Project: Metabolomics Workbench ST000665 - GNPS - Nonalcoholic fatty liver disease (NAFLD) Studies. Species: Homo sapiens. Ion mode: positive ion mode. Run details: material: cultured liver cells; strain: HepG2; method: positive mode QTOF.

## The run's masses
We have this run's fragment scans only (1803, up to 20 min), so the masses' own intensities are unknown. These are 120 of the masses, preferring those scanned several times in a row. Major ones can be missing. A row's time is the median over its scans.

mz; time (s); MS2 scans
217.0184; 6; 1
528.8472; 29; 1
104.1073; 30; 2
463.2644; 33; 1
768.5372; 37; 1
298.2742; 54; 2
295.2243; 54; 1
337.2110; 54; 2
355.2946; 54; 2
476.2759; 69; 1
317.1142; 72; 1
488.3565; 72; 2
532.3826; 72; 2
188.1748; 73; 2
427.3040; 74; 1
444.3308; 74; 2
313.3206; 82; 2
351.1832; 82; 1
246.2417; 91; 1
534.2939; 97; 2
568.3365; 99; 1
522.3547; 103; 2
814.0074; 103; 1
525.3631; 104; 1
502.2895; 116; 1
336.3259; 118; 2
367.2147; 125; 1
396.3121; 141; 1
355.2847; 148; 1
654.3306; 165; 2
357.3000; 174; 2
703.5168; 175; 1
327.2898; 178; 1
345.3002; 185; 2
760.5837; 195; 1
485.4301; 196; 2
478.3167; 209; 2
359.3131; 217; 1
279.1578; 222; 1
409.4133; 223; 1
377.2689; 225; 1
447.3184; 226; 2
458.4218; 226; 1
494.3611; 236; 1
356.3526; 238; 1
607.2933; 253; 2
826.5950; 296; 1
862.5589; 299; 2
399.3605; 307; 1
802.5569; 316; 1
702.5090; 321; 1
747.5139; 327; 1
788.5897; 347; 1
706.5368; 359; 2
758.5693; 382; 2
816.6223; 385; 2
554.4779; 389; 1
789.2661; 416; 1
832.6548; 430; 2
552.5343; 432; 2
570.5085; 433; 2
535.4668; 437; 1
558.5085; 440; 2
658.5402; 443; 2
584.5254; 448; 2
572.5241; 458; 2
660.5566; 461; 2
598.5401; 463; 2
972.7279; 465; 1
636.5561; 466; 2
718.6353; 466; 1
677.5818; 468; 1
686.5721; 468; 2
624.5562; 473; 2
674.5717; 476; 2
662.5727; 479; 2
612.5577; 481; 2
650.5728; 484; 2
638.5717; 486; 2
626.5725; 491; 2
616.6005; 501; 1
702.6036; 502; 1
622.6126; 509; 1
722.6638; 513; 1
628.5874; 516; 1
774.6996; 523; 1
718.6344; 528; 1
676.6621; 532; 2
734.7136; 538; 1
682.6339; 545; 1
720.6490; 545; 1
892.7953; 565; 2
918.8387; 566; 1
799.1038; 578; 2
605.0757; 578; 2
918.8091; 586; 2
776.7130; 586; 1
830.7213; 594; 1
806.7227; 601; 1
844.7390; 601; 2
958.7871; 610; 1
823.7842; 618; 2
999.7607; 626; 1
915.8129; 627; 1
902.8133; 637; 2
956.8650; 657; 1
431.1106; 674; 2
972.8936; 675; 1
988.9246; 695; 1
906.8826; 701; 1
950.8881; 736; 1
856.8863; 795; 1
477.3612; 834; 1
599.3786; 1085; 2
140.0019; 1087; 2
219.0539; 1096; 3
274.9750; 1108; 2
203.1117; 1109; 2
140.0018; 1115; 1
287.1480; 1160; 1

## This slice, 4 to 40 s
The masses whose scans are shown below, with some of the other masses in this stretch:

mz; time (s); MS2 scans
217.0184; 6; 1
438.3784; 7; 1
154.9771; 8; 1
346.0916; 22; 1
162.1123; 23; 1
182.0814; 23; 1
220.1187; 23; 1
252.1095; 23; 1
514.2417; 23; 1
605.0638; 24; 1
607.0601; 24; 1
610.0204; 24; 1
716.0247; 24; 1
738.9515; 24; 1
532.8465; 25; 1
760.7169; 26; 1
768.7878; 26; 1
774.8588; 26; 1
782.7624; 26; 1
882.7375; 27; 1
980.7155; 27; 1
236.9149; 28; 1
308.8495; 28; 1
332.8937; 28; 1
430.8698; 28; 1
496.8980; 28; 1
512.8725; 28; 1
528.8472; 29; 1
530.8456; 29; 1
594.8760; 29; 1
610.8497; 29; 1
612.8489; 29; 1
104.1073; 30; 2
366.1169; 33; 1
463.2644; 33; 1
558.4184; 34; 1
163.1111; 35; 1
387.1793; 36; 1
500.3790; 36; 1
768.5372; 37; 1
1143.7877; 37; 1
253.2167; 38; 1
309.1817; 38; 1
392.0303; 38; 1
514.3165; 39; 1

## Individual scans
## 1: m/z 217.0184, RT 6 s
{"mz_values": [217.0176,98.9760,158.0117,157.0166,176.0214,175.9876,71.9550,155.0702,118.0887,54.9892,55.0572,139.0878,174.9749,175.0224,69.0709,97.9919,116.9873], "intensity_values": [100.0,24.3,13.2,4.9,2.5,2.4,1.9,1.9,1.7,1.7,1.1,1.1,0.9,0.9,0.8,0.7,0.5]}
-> Reads as iron adduct ion (FeC10H11NO+).

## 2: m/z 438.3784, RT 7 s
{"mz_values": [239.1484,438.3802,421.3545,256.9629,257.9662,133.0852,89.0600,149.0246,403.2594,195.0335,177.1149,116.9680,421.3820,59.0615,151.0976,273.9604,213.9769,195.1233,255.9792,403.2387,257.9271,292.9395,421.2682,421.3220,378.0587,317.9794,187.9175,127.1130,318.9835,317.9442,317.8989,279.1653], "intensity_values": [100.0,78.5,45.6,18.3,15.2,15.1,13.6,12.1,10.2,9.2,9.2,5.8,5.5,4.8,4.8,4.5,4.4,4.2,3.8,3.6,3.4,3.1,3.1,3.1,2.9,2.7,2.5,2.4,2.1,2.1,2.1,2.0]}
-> Likely formula C23H48O6 ([M+NH4]+, ion C23H52NO6+). Class: Organooxygen compounds.
Peaks:
- 438.3802 precursor
- 421.3545 C23H49O6+ (NH3 lost)
- 239.1484 C10H23O6+
- 195.1233 C8H19O5+
- 151.0976 C6H15O4+
Structure candidates for C23H48O6 [M+NH4]+, most likely first:
- 0.20 2-[2-[2-[2-(2-tridecoxyethoxy)ethoxy]ethoxy]ethoxy]ethanol, CCCCCCCCCCCCCOCCOCCOCCOCCOCCO
- 0.08 CCCCCCCCCCCC(C)OCCOCCOCCOCCOCCO (in silico)
- 0.03 CC(C)CC(C)CCCC(C)CCOCCOCCOCCOCCOCCO
- 0.69 other

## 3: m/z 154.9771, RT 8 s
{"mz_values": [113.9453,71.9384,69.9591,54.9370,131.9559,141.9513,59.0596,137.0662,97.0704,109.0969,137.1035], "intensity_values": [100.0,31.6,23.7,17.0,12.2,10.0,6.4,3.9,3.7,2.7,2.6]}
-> Reads as inorganic or metal-containing ion.

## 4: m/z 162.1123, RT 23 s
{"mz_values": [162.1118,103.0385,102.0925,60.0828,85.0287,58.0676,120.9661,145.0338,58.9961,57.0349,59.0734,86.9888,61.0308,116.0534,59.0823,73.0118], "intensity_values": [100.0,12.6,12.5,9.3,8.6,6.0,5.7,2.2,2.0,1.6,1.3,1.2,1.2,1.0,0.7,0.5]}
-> Tentative composition C7H16NO3+. This scan alone may not settle the call.
Peaks:
- 162.1118 precursor
- 103.0385 C4H7O3+ (C3H9N lost)
- 102.0925 C5H12NO+ (C2H4O2 lost)
- 85.0287 C4H5O2+

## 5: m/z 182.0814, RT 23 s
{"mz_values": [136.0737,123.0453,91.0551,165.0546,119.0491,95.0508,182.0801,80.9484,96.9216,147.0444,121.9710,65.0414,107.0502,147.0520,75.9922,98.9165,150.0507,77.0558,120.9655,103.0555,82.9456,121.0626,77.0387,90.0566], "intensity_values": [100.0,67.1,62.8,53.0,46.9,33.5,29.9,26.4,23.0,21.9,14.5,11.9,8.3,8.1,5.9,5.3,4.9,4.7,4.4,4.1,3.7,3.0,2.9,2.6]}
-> Putatively Tyrosine (C9H11NO3, [M+H]+): NC(Cc1ccc(O)cc1)C(=O)O Isomers are not excluded. Compound class: Carboxylic acids and derivatives.
Peaks:
- 182.0801 precursor
- 165.0546 C9H9O3+ (NH3 lost)
- 147.0444 C9H7O2+ (H2O + NH3 lost)
- 123.0453 C7H7O2+ (C2H5NO lost)
- 119.0491 C8H7O+ (CH5NO2 lost)
- 107.0502 C7H7O+ (C2H5NO2 lost)
- 91.0551 C7H7+ (C2H5NO3 lost)
- 77.0387 C6H5+

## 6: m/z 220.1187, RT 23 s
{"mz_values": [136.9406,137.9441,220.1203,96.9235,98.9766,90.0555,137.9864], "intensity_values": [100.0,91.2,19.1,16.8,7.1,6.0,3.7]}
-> Composition C9H18NO5+; not identified further. Much of the strong signal is not assigned to this ion.

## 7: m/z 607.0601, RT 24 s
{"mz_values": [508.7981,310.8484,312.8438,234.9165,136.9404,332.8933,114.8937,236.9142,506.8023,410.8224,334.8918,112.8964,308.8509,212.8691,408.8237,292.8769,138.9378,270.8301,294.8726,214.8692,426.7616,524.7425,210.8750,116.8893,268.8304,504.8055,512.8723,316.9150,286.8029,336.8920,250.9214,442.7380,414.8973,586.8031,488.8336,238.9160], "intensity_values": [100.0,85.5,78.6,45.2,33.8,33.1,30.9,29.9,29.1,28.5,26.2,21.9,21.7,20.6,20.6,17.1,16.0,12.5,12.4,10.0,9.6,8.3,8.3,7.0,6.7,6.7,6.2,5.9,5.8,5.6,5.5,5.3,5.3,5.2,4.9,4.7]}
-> Reads as inorganic or metal-containing ion.

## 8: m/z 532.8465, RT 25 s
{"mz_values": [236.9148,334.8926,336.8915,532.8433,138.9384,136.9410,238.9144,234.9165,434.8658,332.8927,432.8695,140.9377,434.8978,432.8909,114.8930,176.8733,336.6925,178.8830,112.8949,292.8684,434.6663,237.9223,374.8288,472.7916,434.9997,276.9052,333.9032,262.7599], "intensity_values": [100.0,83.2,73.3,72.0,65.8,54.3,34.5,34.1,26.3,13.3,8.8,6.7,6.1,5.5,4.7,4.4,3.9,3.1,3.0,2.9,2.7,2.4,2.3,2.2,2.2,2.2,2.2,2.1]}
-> Reads as inorganic or metal-containing ion.

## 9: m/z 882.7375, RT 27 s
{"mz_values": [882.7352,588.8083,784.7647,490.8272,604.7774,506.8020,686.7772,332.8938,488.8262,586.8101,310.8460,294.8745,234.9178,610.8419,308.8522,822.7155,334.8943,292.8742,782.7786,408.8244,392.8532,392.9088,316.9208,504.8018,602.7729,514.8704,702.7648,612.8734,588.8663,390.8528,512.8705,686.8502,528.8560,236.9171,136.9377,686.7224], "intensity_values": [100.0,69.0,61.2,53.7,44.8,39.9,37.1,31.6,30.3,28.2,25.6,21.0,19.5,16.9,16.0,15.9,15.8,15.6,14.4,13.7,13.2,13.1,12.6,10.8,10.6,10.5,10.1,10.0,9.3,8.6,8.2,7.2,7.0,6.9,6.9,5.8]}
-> Precursor loses C2H4O2 to 822.7155, H3PO4 to 784.7647.

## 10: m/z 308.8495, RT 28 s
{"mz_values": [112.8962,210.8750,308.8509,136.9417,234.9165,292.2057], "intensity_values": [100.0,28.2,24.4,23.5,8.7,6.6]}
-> Reads as inorganic or metal-containing ion.

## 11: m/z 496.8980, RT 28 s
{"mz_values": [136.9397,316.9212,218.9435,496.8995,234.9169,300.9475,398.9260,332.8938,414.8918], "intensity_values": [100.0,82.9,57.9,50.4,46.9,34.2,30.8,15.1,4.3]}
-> Reads as inorganic or metal-containing ion.

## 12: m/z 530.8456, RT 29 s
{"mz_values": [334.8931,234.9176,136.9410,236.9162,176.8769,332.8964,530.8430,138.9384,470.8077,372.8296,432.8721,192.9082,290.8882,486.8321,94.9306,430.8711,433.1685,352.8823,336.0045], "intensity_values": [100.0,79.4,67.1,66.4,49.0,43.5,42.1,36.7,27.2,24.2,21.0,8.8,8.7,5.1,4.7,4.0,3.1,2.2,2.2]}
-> Reads as inorganic or metal-containing ion.

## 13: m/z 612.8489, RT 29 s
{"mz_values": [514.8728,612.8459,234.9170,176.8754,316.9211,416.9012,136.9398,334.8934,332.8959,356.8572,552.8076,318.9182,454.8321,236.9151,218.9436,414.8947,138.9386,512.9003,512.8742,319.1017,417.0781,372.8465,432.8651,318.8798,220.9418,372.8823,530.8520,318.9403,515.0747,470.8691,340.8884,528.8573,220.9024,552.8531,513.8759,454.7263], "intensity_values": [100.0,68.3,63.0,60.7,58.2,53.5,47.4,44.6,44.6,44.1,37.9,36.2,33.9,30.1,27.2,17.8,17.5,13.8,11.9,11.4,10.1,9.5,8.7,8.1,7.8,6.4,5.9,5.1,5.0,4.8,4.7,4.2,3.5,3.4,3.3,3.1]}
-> Reads as inorganic or metal-containing ion.

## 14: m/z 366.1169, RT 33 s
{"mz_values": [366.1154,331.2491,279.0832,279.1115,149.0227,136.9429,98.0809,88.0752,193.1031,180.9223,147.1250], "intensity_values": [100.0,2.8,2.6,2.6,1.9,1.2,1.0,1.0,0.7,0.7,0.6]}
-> Small ions: 147.1250 C5H15N4O+, 88.0752 C4H10NO+.

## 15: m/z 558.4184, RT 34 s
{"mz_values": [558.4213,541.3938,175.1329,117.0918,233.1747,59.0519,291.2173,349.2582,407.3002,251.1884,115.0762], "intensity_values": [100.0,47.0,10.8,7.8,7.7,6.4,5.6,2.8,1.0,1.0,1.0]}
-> [M+NH4]+ of C27H56O10; best candidate, uncertain: PPG (9), CC(O)COC(C)COC(C)COC(C)COC(C)COC(C)COC(C)COC(C)COC(C)CO.
Peaks:
- 558.4213 precursor
- 541.3938 C27H57O10+ (NH3 lost)
- 291.2173 C15H31O5+
- 233.1747 C12H25O4+
- 175.1329 C9H19O3+
- 117.0918 C6H13O2+
Structure candidates for C27H56O10 [M+NH4]+, most likely first:
- 0.67 PPG (9), CC(O)COC(C)COC(C)COC(C)COC(C)COC(C)COC(C)COC(C)COC(C)CO
- 0.33 other

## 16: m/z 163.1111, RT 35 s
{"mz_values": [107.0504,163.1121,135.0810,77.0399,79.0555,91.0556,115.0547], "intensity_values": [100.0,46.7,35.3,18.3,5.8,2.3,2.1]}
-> Composition C11H15O+; not identified further.
Peaks:
- 163.1121 precursor
- 135.0810 C9H11O+ (C2H4 lost)
- 107.0504 C7H7O+ (C4H8 lost)
Structure candidates for C11H16O2 [M+H-H2O]+, most likely first:
- 0.18 1-(4-ethoxyphenyl)propan-1-ol, CCOc1ccc(C(O)CC)cc1
- 0.82 other

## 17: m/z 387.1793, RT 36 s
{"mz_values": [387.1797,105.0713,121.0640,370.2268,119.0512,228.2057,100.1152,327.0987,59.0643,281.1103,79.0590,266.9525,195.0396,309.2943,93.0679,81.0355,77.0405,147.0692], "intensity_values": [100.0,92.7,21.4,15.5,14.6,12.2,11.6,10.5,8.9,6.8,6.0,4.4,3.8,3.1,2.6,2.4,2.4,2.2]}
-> Composition C22H27O6+; not identified further. This scan alone may not settle the call.

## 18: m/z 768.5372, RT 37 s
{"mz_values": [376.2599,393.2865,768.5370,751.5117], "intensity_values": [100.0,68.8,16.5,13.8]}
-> Tentative composition C42H70N7O6+. This ion alone may not settle the call.
Peaks:
- 768.5370 precursor
- 751.5117 C42H67N6O6+ (NH3 lost)
- 393.2865 C21H37N4O3+
- 376.2599 C21H34N3O3+

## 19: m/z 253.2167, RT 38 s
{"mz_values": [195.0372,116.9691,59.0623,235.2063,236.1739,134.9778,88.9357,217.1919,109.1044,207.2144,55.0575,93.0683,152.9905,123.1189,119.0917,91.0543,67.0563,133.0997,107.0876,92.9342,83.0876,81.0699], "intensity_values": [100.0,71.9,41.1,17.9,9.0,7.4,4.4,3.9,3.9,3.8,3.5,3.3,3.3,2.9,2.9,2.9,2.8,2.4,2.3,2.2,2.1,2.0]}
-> Tentative composition C16H29O2+. This ion alone may not settle the call. Much of the strong signal is not assigned to this ion.

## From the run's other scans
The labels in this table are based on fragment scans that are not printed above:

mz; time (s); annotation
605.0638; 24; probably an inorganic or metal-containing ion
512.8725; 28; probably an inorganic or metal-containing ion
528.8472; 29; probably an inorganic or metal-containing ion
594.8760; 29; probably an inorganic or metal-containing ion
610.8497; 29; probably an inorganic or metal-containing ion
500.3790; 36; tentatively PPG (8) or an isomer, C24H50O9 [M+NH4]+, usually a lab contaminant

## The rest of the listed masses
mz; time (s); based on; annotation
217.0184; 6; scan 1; probably an iron adduct ion
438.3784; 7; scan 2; probably C23H48O6 [M+NH4]+
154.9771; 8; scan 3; probably an inorganic or metal-containing ion
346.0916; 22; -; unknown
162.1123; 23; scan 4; tentatively C7H16NO3+
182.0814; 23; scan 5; putatively Tyrosine, C9H11NO3 [M+H]+
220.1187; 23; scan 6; probably C9H18NO5+ (the spectrum may be mixed)
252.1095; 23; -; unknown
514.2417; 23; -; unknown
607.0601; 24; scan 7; probably an inorganic or metal-containing ion
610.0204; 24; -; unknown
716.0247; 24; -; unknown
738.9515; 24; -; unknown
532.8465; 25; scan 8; probably an inorganic or metal-containing ion
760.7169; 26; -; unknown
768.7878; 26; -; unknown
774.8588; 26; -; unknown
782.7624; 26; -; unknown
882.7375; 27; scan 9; unknown
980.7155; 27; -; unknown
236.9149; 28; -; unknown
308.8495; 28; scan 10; probably an inorganic or metal-containing ion
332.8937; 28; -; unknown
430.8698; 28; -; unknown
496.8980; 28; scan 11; probably an inorganic or metal-containing ion
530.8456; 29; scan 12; probably an inorganic or metal-containing ion
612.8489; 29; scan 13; probably an inorganic or metal-containing ion
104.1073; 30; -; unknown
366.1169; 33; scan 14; unknown
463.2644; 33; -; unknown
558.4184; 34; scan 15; tentatively PPG (9), C27H56O10 [M+NH4]+, usually a lab contaminant
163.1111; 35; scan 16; C11H15O+
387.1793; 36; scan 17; probably C22H27O6+
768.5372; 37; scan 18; tentatively C42H70N7O6+
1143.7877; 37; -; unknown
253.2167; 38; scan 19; tentatively C16H29O2+ (the spectrum may be mixed)
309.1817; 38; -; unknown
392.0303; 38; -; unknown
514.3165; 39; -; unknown